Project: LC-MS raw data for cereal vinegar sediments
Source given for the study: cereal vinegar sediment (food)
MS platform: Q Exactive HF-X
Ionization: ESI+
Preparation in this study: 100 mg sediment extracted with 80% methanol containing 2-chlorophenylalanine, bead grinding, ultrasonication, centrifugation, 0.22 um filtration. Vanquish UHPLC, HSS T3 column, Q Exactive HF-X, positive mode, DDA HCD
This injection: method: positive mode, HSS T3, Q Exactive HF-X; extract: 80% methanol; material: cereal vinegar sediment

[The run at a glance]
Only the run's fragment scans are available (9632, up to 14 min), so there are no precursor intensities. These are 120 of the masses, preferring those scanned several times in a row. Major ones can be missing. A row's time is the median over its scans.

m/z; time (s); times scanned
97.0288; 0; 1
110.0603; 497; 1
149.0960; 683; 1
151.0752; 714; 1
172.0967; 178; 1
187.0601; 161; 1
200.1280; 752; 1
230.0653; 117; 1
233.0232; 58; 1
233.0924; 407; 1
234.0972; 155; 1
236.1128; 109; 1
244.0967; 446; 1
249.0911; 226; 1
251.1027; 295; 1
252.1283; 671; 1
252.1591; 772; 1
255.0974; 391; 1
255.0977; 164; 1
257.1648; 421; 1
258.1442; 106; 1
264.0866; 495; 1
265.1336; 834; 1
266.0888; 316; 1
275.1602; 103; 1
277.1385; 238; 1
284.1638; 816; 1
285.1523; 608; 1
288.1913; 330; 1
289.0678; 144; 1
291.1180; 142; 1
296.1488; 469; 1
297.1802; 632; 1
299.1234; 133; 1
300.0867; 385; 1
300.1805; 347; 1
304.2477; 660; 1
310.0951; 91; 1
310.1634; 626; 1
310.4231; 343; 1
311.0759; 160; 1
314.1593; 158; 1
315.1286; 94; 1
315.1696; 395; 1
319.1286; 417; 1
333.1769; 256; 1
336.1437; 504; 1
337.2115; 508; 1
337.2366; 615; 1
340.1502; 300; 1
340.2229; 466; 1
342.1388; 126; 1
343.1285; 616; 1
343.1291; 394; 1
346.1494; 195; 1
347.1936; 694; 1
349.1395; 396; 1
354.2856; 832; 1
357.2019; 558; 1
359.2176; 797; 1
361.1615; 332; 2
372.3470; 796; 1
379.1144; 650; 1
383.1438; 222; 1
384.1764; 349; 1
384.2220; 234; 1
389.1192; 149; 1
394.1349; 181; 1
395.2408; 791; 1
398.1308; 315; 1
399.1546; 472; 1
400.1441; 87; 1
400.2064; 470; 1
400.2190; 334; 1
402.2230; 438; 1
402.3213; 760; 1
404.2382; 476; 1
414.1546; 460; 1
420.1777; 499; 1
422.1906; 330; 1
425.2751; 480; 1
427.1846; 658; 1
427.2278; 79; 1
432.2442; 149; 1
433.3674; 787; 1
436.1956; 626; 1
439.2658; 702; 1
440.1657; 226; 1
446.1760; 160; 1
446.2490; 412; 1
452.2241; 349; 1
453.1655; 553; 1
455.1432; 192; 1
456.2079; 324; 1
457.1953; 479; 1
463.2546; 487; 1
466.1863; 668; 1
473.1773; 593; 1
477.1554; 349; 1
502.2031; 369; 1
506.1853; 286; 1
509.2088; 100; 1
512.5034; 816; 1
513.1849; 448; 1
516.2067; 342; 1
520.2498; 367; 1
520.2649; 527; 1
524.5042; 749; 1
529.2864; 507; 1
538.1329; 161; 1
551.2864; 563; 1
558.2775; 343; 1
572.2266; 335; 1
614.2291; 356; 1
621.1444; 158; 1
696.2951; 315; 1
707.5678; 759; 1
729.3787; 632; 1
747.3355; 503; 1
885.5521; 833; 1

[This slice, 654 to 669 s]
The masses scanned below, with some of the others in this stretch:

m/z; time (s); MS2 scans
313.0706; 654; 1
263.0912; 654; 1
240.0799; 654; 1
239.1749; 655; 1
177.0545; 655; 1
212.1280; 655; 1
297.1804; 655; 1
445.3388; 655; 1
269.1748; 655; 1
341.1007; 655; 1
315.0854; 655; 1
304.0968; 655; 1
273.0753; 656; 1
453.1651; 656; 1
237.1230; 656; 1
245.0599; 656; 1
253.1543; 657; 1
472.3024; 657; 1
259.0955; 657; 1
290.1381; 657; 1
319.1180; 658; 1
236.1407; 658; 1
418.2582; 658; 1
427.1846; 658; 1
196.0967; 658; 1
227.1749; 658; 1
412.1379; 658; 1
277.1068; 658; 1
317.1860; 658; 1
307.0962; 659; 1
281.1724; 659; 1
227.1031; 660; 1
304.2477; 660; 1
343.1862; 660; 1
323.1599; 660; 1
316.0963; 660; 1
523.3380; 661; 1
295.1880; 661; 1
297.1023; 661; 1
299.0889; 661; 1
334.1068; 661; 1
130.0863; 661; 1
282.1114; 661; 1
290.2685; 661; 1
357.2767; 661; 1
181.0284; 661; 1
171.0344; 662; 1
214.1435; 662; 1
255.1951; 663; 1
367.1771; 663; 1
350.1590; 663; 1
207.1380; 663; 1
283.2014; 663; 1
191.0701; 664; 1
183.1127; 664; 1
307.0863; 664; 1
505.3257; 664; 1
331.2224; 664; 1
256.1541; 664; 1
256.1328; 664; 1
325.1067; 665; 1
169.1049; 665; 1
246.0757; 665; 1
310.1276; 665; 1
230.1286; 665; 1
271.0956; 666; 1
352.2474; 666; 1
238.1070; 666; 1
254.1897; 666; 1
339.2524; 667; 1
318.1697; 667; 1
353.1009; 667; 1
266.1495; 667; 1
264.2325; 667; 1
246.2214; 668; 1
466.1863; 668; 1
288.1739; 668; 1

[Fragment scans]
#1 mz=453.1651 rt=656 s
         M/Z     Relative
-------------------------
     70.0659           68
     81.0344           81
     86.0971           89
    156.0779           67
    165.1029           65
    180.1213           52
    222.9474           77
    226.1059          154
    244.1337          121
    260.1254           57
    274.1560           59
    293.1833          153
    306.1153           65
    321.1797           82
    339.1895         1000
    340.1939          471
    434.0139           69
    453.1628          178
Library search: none. Formula: undetermined. By mass alone: 165.1029 C9H13N2O+, 156.0779 C6H10N3O2+, 86.0971 C5H12N+, 81.0344 C5H5O+, 70.0659 C4H8N+.

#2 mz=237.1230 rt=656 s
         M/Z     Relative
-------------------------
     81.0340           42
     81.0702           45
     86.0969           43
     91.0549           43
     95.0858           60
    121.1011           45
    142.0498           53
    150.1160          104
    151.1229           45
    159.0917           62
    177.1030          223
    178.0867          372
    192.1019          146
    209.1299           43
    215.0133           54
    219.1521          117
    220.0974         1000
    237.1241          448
Composition C12H17N2O3+; not identified further.
Fragment ions:
- 81.0340: C5H5O+
- 81.0702: C6H9+
- 86.0969: C5H12N+
- 91.0549: C7H7+
- 95.0858: C7H11+
- 121.1011: C9H13+
- 142.0498: C6H8NO3+
- 150.1160: C9H14N2+•
- 151.1229: C9H15N2+
- 159.0917: C10H11N2+
- 177.1030: C10H13N2O+
- 178.0867: C10H12NO2+
- 192.1019: C11H14NO2+
- 209.1299: C11H17N2O2+
- 220.0974: C12H14NO3+
- 237.1241: C12H17N2O3+ (precursor)

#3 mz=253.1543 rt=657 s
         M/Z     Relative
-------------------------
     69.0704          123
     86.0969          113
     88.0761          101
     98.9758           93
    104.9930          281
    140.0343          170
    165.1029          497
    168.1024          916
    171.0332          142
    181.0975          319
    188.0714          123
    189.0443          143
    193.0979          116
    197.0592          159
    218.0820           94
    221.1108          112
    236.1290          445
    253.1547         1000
Ion formula probably C13H21N2O3+.
Fragment ions:
- 69.0704: C5H9+
- 86.0969: C5H12N+
- 88.0761: C4H10NO+
- 140.0343: C6H6NO3+
- 165.1029: C9H13N2O+
- 168.1024: C9H14NO2+
- 181.0975: C9H13N2O2+
- 193.0979: C10H13N2O2+
- 236.1290: C13H18NO3+
- 253.1547: C13H21N2O3+ (precursor)

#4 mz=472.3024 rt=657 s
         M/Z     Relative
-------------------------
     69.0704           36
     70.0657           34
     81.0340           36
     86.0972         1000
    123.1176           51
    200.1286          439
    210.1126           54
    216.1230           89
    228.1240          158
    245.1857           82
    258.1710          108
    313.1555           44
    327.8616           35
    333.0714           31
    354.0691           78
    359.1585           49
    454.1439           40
Likely formula C23H41N3O7 ([M+H]+, ion C23H42N3O7+).
Fragment ions:
- 86.0972: C5H12N+
- 123.1176: C9H15+
- 200.1286: C10H18NO3+
- 210.1126: C11H16NO3+
- 228.1240: C11H18NO4+
- 258.1710: C13H24NO4+

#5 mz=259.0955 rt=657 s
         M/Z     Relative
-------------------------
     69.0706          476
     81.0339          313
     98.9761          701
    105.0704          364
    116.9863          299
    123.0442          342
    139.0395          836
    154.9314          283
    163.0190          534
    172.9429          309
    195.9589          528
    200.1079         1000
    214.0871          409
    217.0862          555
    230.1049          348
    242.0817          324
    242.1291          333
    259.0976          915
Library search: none. Formula: undetermined. Neutral losses: C2H2O to 217.0862. By mass alone: 139.0395 C7H7O3+, 123.0442 C7H7O2+, 105.0704 C8H9+, 81.0339 C5H5O+, 69.0706 C5H9+.

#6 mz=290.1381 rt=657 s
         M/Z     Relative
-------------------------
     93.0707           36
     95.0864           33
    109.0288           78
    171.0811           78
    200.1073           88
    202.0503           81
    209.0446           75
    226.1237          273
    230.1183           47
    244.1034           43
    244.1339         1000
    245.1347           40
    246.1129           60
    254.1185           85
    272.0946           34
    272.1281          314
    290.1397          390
Likely formula C16H19NO4 ([M+H]+, ion C16H20NO4+).
Fragment ions:
- 109.0288: C6H5O2+
- 171.0811: C12H11O+
- 200.1073: C13H14NO+
- 202.0503: C11H8NO3+
- 226.1237: C15H16NO+
- 230.1183: C14H16NO2+
- 244.1339: C15H18NO2+
- 246.1129: C14H16NO3+
- 254.1185: C16H16NO2+
- 290.1397: C16H20NO4+ (precursor)

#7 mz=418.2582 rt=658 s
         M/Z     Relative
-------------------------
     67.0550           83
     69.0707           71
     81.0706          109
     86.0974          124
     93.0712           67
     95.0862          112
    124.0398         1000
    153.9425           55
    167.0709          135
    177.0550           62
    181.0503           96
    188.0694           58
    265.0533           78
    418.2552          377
Formula only (level 4): ion C24H36NO5+; adduct uncertain.
Fragment ions:
- 67.0550: C5H7+
- 69.0707: C5H9+
- 81.0706: C6H9+
- 86.0974: C5H12N+
- 93.0712: C7H9+
- 95.0862: C7H11+
- 124.0398: C6H6NO2+
- 167.0709: C9H11O3+
- 177.0550: C10H9O3+
- 181.0503: C9H9O4+

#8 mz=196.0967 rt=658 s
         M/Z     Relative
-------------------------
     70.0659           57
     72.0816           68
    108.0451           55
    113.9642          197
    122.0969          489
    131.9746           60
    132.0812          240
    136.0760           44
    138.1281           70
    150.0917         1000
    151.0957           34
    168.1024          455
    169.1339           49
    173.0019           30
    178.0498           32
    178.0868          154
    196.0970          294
Composition C10H14NO3+; not identified further.
Fragment ions:
- 70.0659: C4H8N+
- 72.0816: C4H10N+
- 108.0451: C6H6NO+
- 122.0969: C8H12N+
- 132.0812: C9H10N+
- 136.0760: C8H10NO+
- 150.0917: C9H12NO+
- 168.1024: C9H14NO2+
- 178.0868: C10H12NO2+
- 196.0970: C10H14NO3+ (precursor)

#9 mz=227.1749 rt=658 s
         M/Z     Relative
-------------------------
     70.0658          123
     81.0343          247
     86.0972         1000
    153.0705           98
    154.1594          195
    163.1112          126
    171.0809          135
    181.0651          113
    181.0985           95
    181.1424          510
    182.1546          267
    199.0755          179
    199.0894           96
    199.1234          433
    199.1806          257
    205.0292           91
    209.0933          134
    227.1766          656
Likely formula C12H22N2O2 ([M+H]+, ion C12H23N2O2+). Class: Carboxylic acids and derivatives.
Fragment ions:
- 70.0658: C4H8N+
- 81.0343: C5H5O+
- 86.0972: C5H12N+
- 154.1594: C10H20N+
- 182.1546: C11H20NO+
- 199.1806: C11H23N2O+
- 227.1766: C12H23N2O2+ (precursor)

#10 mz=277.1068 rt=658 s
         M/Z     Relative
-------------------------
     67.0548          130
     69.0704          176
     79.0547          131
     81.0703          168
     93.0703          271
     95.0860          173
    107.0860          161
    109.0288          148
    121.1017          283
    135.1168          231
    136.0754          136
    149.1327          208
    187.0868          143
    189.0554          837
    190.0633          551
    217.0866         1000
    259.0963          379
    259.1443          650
Likely formula C15H16O5 ([M+H]+, ion C15H17O5+).
Fragment ions:
- 67.0548: C5H7+
- 69.0704: C5H9+
- 79.0547: C6H7+
- 81.0703: C6H9+
- 93.0703: C7H9+
- 95.0860: C7H11+
- 107.0860: C8H11+
- 109.0288: C6H5O2+
- 121.1017: C9H13+
- 189.0554: C11H9O3+
- 190.0633: C11H10O3+•
- 217.0866: C13H13O3+

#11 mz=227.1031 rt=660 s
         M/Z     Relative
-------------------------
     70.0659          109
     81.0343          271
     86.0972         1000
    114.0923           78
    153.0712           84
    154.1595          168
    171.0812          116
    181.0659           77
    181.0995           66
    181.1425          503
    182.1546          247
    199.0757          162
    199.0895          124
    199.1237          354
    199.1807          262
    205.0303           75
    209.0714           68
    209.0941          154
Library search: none. Formula: undetermined. Neutral losses: H2O to 209.0941. By mass alone: 114.0923 C6H12NO+, 86.0972 C5H12N+, 81.0343 C5H5O+, 70.0659 C4H8N+. Commonly read as 86.0972 (leucine or isoleucine immonium), though other structures fit.

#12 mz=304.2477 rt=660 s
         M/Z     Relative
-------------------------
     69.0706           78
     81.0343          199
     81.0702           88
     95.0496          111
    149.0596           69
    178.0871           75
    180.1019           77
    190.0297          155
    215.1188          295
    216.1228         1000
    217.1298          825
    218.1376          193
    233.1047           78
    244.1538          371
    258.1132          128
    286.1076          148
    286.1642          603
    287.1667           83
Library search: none. Formula: undetermined. By mass alone: 95.0496 C6H7O+, 81.0702 C6H9+, 81.0343 C5H5O+, 69.0706 C5H9+.

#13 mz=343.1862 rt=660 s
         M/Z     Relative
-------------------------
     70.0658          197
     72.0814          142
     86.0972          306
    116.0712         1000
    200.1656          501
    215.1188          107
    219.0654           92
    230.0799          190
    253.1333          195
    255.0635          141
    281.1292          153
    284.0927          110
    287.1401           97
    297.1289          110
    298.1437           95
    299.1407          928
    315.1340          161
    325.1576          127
Likely formula C16H26N2O6 ([M+H]+, ion C16H27N2O6+).
Fragment ions:
- 70.0658: C4H8N+
- 72.0814: C4H10N+
- 86.0972: C5H12N+
- 116.0712: C5H10NO2+
- 200.1656: C11H22NO2+
- 215.1188: C13H15N2O+
- 230.0799: C10H14O6+•

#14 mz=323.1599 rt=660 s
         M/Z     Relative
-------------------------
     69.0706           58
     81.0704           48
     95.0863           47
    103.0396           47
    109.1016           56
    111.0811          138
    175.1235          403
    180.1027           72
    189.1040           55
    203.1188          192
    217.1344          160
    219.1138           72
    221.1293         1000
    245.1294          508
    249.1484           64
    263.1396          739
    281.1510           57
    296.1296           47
Composition C16H23N2O5+; not identified further.
Fragment ions:
- 69.0706: C5H9+
- 81.0704: C6H9+
- 95.0863: C7H11+
- 103.0396: C4H7O3+
- 109.1016: C8H13+
- 111.0811: C7H11O+
- 175.1235: C11H15N2+
- 180.1027: C10H14NO2+
- 189.1040: C11H13N2O+
- 203.1188: C12H15N2O+
- 217.1344: C13H17N2O+
- 219.1138: C12H15N2O2+
- 221.1293: C12H17N2O2+
- 245.1294: C14H17N2O2+
- 263.1396: C14H19N2O3+
- 281.1510: C14H21N2O4+

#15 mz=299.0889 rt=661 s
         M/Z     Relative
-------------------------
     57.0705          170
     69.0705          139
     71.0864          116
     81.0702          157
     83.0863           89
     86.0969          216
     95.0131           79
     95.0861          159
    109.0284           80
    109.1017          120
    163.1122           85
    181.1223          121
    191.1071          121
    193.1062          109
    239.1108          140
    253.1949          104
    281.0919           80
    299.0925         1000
Comes out with scan 10, and together they fit one molecule, C15H16O5, as [M+H]+ there and [M+Na]+ here. Without that clue: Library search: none. Formula: undetermined. By mass alone: 163.1122 C11H15O+, 109.1017 C8H13+, 109.0284 C6H5O2+, 95.0861 C7H11+, 95.0131 C5H3O2+, 86.0969 C5H12N+, 83.0863 C6H11+, 81.0702 C6H9+, 71.0864 C5H11+, 69.0705 C5H9+, 57.0705 C4H9+. Commonly read as 86.0969 (leucine or isoleucine immonium), though other structures fit.

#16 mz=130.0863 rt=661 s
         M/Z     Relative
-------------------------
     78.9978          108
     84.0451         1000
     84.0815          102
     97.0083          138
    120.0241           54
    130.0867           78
Composition C6H12NO2+; not identified further.
Fragment ions:
- 84.0451: C4H6NO+
- 84.0815: C5H10N+
- 130.0867: C6H12NO2+ (precursor)

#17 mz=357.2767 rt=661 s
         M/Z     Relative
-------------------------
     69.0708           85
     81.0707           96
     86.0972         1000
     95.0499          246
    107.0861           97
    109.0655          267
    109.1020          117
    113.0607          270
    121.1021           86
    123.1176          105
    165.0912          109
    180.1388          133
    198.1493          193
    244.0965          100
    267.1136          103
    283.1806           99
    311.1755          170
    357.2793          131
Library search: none. Formula: undetermined. By mass alone: 123.1176 C9H15+, 121.1021 C9H13+, 113.0607 C6H9O2+, 109.1020 C8H13+, 109.0655 C7H9O+, 107.0861 C8H11+, 95.0499 C6H7O+, 86.0972 C5H12N+, 81.0707 C6H9+. Commonly read as 86.0972 (leucine or isoleucine immonium), though other structures fit.

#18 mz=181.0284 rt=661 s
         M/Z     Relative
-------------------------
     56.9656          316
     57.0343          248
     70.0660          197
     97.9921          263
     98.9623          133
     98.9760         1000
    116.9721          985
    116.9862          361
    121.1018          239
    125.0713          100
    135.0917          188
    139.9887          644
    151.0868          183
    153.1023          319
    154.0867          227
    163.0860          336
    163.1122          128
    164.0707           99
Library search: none. Formula: undetermined.

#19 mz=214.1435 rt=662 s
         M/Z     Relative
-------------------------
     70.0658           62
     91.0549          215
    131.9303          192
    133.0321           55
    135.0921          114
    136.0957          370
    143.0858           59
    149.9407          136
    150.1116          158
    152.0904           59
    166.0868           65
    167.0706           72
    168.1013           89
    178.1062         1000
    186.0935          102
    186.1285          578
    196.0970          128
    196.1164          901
Ion formula probably C11H20NO3+.

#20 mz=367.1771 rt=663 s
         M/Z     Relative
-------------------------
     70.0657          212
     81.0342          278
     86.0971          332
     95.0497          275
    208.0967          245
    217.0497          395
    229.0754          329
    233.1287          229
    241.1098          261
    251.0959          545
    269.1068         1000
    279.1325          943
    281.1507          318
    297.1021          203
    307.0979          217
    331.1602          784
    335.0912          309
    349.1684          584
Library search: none. Formula: undetermined. Neutral losses: H2O to 349.1684. By mass alone: 95.0497 C6H7O+, 86.0971 C5H12N+, 81.0342 C5H5O+, 70.0657 C4H8N+. Commonly read as 86.0971 (leucine or isoleucine immonium), 70.0657 (proline immonium), though other structures fit.

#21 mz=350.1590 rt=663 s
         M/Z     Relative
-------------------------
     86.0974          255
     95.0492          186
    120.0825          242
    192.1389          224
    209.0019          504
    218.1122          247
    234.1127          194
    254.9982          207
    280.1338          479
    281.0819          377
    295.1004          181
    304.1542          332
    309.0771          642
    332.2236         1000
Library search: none. Formula: undetermined. Neutral losses: CH2O2 to 304.1542. By mass alone: 95.0492 C6H7O+.

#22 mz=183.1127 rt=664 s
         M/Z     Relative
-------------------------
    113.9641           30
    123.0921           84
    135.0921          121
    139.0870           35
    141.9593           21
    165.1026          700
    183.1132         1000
Composition C9H15N2O2+; not identified further.
Fragment ions:
- 123.0921: C7H11N2+
- 135.0921: C8H11N2+
- 139.0870: C7H11N2O+
- 165.1026: C9H13N2O+
- 183.1132: C9H15N2O2+ (precursor)

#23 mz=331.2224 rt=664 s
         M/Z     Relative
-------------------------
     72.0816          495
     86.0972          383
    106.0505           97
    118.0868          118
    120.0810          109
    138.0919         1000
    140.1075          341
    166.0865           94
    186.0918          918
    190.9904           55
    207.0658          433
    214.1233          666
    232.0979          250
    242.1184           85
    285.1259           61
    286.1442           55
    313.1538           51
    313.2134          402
Ion formula probably C16H31N2O5+.
Fragment ions:
- 72.0816: C4H10N+
- 86.0972: C5H12N+
- 106.0505: C3H8NO3+
- 118.0868: C5H12NO2+
- 120.0810: C8H10N+
- 138.0919: C8H12NO+
- 140.1075: C8H14NO+
- 166.0865: C9H12NO2+
- 214.1233: C14H16NO+
- 313.2134: C16H29N2O4+

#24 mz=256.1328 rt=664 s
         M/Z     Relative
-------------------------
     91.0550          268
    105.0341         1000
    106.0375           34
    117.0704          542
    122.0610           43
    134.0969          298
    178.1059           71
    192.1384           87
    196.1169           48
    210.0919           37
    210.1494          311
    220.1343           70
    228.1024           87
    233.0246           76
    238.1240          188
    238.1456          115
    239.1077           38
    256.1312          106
Tentatively N-Benzoyl-L-phenylalaninol, O=C(NC(CO)Cc1ccccc1)c1ccccc1 (C16H17NO2, [M+H]+). Class: Benzene and substituted derivatives.
Fragment ions:
- 91.0550: C7H7+
- 105.0341: C7H5O+
- 117.0704: C9H9+
- 122.0610: C7H8NO+
- 134.0969: C9H12N+
- 228.1024: C14H14NO2+
- 238.1240: C16H16NO+
Structure candidates for C16H17NO2 [M+H]+, most likely first:
- N-Benzoyl-L-phenylalaninol, O=C(NC(CO)Cc1ccccc1)c1ccccc1: 0.53
- none of these: 0.47

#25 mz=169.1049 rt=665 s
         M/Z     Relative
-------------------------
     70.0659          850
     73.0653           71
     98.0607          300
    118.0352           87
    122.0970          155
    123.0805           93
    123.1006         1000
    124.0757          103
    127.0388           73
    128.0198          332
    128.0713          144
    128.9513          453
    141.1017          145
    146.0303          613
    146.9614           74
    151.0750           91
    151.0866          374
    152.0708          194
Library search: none. Formula: undetermined. Neutral losses: CH2O2 to 123.1006. By mass alone: 70.0659 C4H8N+. Commonly read as 70.0659 (proline immonium), though other structures fit.

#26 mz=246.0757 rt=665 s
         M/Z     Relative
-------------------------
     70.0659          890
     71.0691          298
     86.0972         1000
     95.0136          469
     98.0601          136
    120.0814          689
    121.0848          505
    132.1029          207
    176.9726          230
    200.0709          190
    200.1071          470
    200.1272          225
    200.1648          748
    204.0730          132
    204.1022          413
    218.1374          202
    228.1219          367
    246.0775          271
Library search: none. Formula: undetermined. Neutral losses: CH2O2 to 200.0709. By mass alone: 132.1029 C6H14NO2+, 120.0814 C8H10N+, 98.0601 C5H8NO+, 95.0136 C5H3O2+, 86.0972 C5H12N+, 70.0659 C4H8N+. Commonly read as 120.0814 (phenylalanine immonium), 86.0972 (leucine or isoleucine immonium), 70.0659 (proline immonium), though other structures fit.

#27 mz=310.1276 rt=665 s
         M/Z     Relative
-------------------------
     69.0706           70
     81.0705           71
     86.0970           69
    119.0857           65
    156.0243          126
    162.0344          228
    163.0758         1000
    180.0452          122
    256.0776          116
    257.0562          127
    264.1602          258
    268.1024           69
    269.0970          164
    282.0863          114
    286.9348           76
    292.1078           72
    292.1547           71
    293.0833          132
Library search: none. Tentative formulas, best first: C15H20NO6+, score 0.16. By mass alone: 119.0857 C9H11+, 86.0970 C5H12N+, 81.0705 C6H9+, 69.0706 C5H9+.

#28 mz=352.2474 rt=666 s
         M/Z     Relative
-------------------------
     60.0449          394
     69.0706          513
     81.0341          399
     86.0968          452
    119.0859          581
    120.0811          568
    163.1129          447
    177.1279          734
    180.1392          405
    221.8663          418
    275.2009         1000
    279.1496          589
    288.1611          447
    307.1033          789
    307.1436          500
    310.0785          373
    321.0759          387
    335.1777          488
Ion formula probably C20H34NO4+.

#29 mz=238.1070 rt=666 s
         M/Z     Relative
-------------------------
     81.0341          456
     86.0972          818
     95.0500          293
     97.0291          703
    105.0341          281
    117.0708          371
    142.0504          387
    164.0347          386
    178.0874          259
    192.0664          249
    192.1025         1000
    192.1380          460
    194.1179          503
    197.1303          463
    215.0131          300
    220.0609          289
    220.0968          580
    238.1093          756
Composition C12H16NO4+; not identified further.
Fragment ions:
- 81.0341: C5H5O+
- 86.0972: C5H12N+
- 95.0500: C6H7O+
- 97.0291: C5H5O2+
- 105.0341: C7H5O+
- 117.0708: C9H9+
- 142.0504: C6H8NO3+
- 164.0347: C8H6NO3+
- 178.0874: C10H12NO2+
- 192.0664: C10H10NO3+
- 192.1025: C11H14NO2+
- 194.1179: C11H16NO2+
- 238.1093: C12H16NO4+ (precursor)

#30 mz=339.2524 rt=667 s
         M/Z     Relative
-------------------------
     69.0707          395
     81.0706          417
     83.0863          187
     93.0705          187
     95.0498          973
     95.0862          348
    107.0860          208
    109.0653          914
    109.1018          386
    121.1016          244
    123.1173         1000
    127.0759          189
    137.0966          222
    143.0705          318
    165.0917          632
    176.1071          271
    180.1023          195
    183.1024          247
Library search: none. Formula: undetermined. By mass alone: 143.0705 C7H11O3+, 137.0966 C9H13O+, 127.0759 C7H11O2+, 123.1173 C9H15+, 121.1016 C9H13+, 109.1018 C8H13+, 109.0653 C7H9O+, 107.0860 C8H11+, 95.0862 C7H11+, 95.0498 C6H7O+, 93.0705 C7H9+, 83.0863 C6H11+, 81.0706 C6H9+, 69.0707 C5H9+.

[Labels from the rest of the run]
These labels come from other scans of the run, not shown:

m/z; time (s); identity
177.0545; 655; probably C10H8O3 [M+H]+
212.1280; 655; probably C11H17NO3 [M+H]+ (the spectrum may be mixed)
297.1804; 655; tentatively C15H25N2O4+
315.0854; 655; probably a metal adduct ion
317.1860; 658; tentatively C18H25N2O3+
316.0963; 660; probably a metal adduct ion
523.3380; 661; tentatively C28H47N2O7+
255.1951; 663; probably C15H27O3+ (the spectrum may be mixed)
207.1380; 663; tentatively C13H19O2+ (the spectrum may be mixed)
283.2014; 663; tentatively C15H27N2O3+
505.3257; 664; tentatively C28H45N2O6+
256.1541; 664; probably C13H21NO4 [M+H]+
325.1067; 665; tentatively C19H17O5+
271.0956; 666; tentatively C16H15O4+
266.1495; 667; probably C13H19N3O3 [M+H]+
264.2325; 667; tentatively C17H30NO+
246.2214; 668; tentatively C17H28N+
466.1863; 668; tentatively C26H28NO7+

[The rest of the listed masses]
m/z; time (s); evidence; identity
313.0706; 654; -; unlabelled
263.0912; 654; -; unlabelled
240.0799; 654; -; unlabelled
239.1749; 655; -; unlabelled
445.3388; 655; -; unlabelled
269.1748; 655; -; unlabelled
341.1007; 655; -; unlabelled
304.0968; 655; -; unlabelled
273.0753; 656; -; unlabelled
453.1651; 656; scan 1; unlabelled
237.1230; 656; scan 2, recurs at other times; C12H17N2O3+ (perhaps background, or a peak's tail)
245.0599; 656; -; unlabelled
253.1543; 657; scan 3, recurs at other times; tentatively C13H21N2O3+ (perhaps background, or a peak's tail)
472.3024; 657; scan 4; probably C23H41N3O7 [M+H]+
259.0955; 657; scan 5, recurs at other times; unlabelled (perhaps background, or a peak's tail)
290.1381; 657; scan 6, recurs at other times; probably C16H19NO4 [M+H]+ (perhaps background, or a peak's tail)
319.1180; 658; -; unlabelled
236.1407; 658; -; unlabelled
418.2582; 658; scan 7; C24H36NO5+
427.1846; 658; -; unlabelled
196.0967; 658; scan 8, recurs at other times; C10H14NO3+ (perhaps background, or a peak's tail)
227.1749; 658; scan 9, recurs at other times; probably C12H22N2O2 [M+H]+ (perhaps background, or a peak's tail)
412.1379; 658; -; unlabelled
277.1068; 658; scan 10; probably C15H16O5 [M+H]+
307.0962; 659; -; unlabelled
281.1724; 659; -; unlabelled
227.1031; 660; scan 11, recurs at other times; unlabelled (perhaps background, or a peak's tail)
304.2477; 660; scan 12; unlabelled
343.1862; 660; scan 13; probably C16H26N2O6 [M+H]+
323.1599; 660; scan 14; C16H23N2O5+
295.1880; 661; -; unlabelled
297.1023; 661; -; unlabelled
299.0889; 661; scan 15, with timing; probably [M+Na]+ of the molecule that gives 277.1068 (C15H16O5)
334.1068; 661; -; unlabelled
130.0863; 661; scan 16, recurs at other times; C6H12NO2+ (perhaps background, or a peak's tail)
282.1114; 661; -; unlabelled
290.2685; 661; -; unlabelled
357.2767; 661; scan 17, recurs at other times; unlabelled (perhaps background, or a peak's tail)
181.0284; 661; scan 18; unlabelled
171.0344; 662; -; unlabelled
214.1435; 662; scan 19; tentatively C11H20NO3+
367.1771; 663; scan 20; unlabelled
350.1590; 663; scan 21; unlabelled
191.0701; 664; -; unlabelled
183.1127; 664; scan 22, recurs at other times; C9H15N2O2+ (perhaps background, or a peak's tail)
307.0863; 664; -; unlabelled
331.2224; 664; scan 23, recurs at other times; tentatively C16H31N2O5+ (perhaps background, or a peak's tail)
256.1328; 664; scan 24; tentatively N-Benzoyl-L-phenylalaninol, C16H17NO2 [M+H]+
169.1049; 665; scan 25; unlabelled
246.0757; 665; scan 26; unlabelled
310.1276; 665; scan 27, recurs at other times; unlabelled (perhaps background, or a peak's tail)
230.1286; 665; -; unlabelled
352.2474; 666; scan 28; tentatively C20H34NO4+
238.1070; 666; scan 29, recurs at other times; C12H16NO4+ (perhaps background, or a peak's tail)
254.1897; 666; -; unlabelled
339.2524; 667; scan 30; unlabelled
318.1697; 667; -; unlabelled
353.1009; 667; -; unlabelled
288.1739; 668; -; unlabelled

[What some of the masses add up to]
- At 658 s, 2 masses probably come from one molecule, C15H16O5: 277.1068 [M+H]+ and 299.0889 [M+Na]+.